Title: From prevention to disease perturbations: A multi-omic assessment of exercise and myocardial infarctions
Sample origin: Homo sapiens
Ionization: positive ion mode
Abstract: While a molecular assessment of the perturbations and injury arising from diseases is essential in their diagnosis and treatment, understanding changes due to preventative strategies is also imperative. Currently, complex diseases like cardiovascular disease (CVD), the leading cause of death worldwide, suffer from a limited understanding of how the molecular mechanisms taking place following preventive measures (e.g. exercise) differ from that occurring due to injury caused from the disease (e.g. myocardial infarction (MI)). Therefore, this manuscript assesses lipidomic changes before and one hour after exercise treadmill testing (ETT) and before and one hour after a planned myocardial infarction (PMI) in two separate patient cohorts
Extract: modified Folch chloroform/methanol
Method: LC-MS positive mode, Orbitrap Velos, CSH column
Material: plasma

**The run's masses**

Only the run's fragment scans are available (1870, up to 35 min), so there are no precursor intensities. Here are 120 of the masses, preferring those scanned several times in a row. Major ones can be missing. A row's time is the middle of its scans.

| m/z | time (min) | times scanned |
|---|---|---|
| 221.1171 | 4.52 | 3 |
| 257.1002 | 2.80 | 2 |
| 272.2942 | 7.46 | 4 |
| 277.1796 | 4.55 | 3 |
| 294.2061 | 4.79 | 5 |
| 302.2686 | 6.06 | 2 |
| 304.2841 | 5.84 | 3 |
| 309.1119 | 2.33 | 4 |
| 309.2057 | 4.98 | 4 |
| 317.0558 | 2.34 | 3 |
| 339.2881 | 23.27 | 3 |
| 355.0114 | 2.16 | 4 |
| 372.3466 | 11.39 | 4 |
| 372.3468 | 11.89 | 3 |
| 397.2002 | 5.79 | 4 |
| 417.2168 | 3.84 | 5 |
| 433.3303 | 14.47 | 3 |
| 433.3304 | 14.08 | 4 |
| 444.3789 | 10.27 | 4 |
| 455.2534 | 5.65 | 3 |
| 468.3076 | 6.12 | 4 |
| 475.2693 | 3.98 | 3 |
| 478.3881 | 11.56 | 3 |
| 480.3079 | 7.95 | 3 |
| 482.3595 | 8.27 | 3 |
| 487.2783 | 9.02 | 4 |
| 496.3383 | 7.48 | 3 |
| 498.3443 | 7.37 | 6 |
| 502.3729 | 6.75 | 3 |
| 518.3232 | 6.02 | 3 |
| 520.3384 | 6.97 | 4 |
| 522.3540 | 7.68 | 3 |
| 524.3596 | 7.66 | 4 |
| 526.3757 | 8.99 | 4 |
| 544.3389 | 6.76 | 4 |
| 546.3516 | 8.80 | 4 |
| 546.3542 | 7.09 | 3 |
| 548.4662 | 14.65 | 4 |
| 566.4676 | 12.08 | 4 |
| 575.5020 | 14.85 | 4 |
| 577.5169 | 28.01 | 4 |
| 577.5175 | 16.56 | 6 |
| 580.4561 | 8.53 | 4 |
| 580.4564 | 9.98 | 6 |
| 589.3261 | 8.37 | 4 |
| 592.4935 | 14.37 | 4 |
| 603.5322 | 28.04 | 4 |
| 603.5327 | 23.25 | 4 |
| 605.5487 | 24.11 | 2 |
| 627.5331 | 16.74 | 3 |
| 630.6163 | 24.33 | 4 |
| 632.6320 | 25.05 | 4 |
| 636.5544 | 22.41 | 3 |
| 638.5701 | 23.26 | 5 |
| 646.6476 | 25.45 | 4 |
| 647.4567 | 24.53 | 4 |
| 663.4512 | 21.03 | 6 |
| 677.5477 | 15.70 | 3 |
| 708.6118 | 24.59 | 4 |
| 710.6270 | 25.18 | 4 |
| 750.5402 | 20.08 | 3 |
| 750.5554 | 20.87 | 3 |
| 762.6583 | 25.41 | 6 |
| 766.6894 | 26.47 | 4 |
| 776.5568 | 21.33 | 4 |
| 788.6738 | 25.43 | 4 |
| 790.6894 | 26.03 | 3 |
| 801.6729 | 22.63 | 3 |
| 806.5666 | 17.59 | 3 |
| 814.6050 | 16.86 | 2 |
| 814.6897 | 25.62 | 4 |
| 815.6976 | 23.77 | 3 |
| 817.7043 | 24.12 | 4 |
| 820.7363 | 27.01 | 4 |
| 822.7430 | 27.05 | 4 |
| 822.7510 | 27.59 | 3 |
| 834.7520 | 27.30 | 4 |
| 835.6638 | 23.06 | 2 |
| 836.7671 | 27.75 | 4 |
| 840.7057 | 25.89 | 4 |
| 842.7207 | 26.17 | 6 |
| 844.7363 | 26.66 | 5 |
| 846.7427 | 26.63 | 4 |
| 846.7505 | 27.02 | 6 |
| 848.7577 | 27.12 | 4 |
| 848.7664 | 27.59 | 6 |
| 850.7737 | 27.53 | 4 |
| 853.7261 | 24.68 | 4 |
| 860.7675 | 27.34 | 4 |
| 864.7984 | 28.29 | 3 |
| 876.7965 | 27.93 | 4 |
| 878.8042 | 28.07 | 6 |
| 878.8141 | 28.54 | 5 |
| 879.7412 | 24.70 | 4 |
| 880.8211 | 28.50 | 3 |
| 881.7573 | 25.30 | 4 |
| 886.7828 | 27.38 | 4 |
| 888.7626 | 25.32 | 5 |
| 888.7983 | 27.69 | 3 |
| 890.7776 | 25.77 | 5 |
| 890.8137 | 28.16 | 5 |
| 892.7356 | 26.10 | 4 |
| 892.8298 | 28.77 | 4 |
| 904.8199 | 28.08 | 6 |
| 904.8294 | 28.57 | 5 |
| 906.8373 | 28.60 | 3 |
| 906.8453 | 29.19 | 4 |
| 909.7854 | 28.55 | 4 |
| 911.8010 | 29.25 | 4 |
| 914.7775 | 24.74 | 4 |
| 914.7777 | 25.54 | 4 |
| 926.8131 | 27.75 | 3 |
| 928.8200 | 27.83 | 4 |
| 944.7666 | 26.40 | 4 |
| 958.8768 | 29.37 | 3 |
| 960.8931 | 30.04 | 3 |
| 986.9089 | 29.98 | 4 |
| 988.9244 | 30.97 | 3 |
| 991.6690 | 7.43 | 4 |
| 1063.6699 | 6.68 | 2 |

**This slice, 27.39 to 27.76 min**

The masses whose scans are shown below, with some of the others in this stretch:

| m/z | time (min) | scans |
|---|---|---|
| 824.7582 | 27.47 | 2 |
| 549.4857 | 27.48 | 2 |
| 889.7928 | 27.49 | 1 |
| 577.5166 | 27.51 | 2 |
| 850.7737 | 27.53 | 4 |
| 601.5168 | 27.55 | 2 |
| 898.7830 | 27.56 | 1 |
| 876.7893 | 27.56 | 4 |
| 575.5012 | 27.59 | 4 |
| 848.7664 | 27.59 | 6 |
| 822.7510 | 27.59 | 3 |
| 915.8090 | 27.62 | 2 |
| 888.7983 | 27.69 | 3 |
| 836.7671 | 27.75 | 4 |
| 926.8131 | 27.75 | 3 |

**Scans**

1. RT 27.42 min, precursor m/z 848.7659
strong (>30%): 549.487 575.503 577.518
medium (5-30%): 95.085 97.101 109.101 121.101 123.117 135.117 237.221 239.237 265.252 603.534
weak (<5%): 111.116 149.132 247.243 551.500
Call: [M+NH4]+ of TG 50:2, C53H98O6 (rule-based lipid annotation).
Annotated peaks: 603.534: C39H71O4+; 577.518: C37H69O4+; 575.503: C37H67O4+; 549.487: C35H65O4+; 265.252: C18H33O+; 247.243: C18H31+; 239.237: C16H31O+; 237.221: C16H29O+; 149.132: C11H17+; 135.117: C10H15+; 123.117: C9H15+; 121.101: C9H13+; 111.116: C8H15+; 109.101: C8H13+; 97.101: C7H13+; 95.085: C7H11+

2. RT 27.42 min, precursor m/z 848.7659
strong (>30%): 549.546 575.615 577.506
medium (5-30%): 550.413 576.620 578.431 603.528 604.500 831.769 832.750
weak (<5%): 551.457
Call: Best ion formula, uncertain: C53H102NO6+.
Annotated peaks: 831.769: C53H101NO5+•; 577.506: C36H67NO4+•

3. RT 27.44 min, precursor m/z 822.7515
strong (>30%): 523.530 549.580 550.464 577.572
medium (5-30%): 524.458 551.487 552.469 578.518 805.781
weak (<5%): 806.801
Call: Best ion formula, uncertain: C51H100NO6+.

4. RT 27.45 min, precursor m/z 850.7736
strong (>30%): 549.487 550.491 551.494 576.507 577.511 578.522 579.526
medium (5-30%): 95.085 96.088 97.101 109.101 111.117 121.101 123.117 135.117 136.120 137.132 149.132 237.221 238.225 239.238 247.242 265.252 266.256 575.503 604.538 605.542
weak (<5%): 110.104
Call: Best ion formula, uncertain: C53H102NO6+. What was isolated is the M+2 isotope of that ion.

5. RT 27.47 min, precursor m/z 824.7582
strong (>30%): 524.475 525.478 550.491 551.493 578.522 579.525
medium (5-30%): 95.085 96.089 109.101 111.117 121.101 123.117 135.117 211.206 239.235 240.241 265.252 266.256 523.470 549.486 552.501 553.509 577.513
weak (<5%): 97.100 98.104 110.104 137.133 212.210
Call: Best ion formula, uncertain: C51H100NO6+. What was isolated is the M+2 isotope of that ion.

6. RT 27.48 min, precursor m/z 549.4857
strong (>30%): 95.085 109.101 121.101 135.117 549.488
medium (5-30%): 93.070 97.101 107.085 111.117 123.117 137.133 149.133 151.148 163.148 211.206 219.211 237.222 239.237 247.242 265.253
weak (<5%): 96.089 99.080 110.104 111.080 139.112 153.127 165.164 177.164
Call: Ion formula C35H65O4+; adduct and structure open.
Annotated peaks: 549.488: precursor; 265.253: C18H33O+; 247.242: C18H31+; 239.237: C16H31O+; 237.222: C16H29O+; 219.211: C16H27+; 211.206: C14H27O+; 177.164: C13H21+; 165.164: C12H21+; 163.148: C12H19+; 153.127: C10H17O+; 151.148: C11H19+; 149.133: C11H17+; 139.112: C9H15O+; 137.133: C10H17+; 135.117: C10H15+; 123.117: C9H15+; 121.101: C9H13+; 111.117: C8H15+; 111.080: C7H11O+; 109.101: C8H13+; 107.085: C8H11+; 97.101: C7H13+; 95.085: C7H11+; 93.070: C7H9+

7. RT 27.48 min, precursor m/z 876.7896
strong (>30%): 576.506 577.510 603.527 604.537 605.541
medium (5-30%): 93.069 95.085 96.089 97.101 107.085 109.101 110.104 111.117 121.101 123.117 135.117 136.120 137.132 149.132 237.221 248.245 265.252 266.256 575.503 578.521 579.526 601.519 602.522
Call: Ion formula C55H104NO6+; adduct and structure open. What was isolated is the M+2 isotope of that ion.

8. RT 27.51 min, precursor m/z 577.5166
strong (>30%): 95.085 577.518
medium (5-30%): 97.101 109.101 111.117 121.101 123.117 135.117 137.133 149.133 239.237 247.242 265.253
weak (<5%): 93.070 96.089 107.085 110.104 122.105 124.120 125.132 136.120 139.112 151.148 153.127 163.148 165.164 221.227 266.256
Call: Ion formula C37H69O4+; adduct and structure open.
Annotated peaks: 577.518: precursor; 265.253: C18H33O+; 247.242: C18H31+; 239.237: C16H31O+; 221.227: C16H29+; 165.164: C12H21+; 163.148: C12H19+; 153.127: C10H17O+; 151.148: C11H19+; 149.133: C11H17+; 139.112: C9H15O+; 137.133: C10H17+; 135.117: C10H15+; 125.132: C9H17+; 123.117: C9H15+; 121.101: C9H13+; 111.117: C8H15+; 109.101: C8H13+; 107.085: C8H11+; 97.101: C7H13+; 95.085: C7H11+; 93.070: C7H9+

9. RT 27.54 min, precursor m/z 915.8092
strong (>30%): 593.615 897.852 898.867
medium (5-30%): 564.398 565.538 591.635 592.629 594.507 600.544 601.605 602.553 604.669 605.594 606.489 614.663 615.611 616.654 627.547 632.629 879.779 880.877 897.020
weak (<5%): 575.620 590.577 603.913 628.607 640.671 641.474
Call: Best ion formula, uncertain: C57H107N2O6+. This ion alone may not settle the call.

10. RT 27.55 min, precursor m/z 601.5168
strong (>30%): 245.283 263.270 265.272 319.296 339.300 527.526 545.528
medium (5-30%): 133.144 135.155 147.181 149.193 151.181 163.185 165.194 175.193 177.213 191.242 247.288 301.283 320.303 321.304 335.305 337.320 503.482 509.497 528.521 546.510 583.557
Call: Best ion formula, uncertain: C39H69O4+. Some main peaks are unassigned, so the spectrum may be mixed.

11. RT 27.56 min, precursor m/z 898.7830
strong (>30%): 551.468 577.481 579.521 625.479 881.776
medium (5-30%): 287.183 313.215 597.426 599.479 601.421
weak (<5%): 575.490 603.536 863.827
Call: Best ion formula, uncertain: C57H104NO6+. Class: Glycerolipids.
Annotated peaks: 577.481: C36H65O5+; 551.468: C34H63O5+; 313.215: C21H29O2+

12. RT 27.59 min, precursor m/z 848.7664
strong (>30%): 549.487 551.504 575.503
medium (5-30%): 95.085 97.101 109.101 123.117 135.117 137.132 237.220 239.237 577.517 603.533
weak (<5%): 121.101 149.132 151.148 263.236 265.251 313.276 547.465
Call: Lipid: TG 50:2 (C53H98O6, [M+NH4]+). Only the total of carbons and double bonds is known.
Annotated peaks: 603.533: C39H71O4+; 577.517: C37H69O4+; 575.503: C37H67O4+; 551.504: C35H67O4+; 549.487: C35H65O4+; 265.251: C18H33O+; 263.236: C18H31O+; 239.237: C16H31O+; 149.132: C11H17+; 137.132: C10H17+; 135.117: C10H15+; 123.117: C9H15+; 121.101: C9H13+; 109.101: C8H13+; 97.101: C7H13+; 95.085: C7H11+

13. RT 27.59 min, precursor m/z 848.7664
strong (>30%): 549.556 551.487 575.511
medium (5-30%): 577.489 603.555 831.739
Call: Ion formula C53H102NO6+; adduct and structure open.

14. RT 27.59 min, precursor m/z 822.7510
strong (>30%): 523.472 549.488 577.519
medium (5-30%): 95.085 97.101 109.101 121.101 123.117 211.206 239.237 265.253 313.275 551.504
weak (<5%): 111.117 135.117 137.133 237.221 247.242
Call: Level 3: TG 48:1 | C51H96O6 | [M+NH4]+.
Annotated peaks: 577.519: C37H69O4+; 551.504: C35H67O4+; 549.488: C35H65O4+; 523.472: C33H63O4+; 313.275: C19H37O3+; 265.253: C18H33O+; 239.237: C16H31O+; 211.206: C14H27O+; 137.133: C10H17+; 135.117: C10H15+; 123.117: C9H15+; 121.101: C9H13+; 109.101: C8H13+; 97.101: C7H13+; 95.085: C7H11+

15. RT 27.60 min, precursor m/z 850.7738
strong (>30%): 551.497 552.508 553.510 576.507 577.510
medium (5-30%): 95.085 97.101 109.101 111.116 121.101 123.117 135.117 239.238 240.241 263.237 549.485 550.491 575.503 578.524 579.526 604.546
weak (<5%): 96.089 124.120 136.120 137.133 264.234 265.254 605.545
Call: Ion formula C53H102NO6+; adduct and structure open. What was isolated is the M+2 isotope of that ion.

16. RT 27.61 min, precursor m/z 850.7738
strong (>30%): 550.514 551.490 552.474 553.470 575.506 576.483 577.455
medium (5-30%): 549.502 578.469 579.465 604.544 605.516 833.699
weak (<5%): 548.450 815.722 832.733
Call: Best ion formula, uncertain: C53H102NO6+. What was isolated is the M+2 isotope of that ion.

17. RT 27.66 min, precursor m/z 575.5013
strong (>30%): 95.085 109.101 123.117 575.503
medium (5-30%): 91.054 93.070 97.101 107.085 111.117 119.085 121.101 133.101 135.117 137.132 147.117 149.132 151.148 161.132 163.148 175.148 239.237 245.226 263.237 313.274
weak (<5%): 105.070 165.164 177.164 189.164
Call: Ion formula C37H67O4+; adduct and structure open.
Annotated peaks: 575.503: precursor; 313.274: C19H37O3+; 263.237: C18H31O+; 245.226: C18H29+; 239.237: C16H31O+; 189.164: C14H21+; 177.164: C13H21+; 175.148: C13H19+; 165.164: C12H21+; 163.148: C12H19+; 161.132: C12H17+; 151.148: C11H19+; 149.132: C11H17+; 147.117: C11H15+; 137.132: C10H17+; 135.117: C10H15+; 133.101: C10H13+; 123.117: C9H15+; 121.101: C9H13+; 119.085: C9H11+; 111.117: C8H15+; 109.101: C8H13+; 107.085: C8H11+; 105.070: C8H9+; 97.101: C7H13+; 95.085: C7H11+; 93.070: C7H9+; 91.054: C7H7+

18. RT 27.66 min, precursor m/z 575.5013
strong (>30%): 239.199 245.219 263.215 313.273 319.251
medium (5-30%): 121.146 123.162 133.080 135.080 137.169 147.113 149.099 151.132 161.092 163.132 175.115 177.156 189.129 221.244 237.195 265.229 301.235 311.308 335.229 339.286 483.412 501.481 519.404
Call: Best ion formula, uncertain: C37H67O4+. A better scan would help confirm this. Some main peaks are unassigned, so the spectrum may be mixed.

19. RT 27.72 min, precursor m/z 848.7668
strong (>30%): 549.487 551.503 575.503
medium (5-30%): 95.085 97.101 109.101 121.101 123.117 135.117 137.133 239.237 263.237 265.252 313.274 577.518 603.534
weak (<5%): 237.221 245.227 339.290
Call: [M+NH4]+ of TG 50:2, C53H98O6 (rule-based lipid annotation).
Annotated peaks: 603.534: C39H71O4+; 577.518: C37H69O4+; 575.503: C37H67O4+; 551.503: C35H67O4+; 549.487: C35H65O4+; 313.274: C19H37O3+; 265.252: C18H33O+; 263.237: C18H31O+; 239.237: C16H31O+; 237.221: C16H29O+; 137.133: C10H17+; 135.117: C10H15+; 123.117: C9H15+; 121.101: C9H13+; 109.101: C8H13+; 97.101: C7H13+; 95.085: C7H11+

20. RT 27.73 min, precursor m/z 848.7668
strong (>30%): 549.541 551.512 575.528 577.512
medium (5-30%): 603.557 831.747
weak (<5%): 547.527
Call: Ion formula C53H102NO6+; adduct and structure open. A better scan would help confirm this.

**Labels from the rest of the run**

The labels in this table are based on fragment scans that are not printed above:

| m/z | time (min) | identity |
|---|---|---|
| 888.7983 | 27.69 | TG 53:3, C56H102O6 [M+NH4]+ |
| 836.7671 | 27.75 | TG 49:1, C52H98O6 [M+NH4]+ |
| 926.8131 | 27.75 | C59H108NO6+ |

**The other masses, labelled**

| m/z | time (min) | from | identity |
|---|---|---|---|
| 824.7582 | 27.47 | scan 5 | perhaps an isotope peak of C51H100NO6+ |
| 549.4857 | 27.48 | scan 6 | C35H65O4+ |
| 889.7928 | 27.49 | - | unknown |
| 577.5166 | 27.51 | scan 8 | C37H69O4+ |
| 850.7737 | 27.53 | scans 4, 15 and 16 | perhaps an isotope peak of C53H102NO6+ |
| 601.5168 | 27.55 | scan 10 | tentatively C39H69O4+ (the spectrum may be mixed) |
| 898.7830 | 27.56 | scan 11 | tentatively C57H104NO6+ |
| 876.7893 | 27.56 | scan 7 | perhaps an isotope peak of C55H104NO6+ |
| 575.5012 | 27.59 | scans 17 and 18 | C37H67O4+ |
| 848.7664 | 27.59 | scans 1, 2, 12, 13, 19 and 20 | TG 50:2, C53H98O6 [M+NH4]+ |
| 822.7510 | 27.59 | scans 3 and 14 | TG 48:1, C51H96O6 [M+NH4]+ |
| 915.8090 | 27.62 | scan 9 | tentatively C57H107N2O6+ |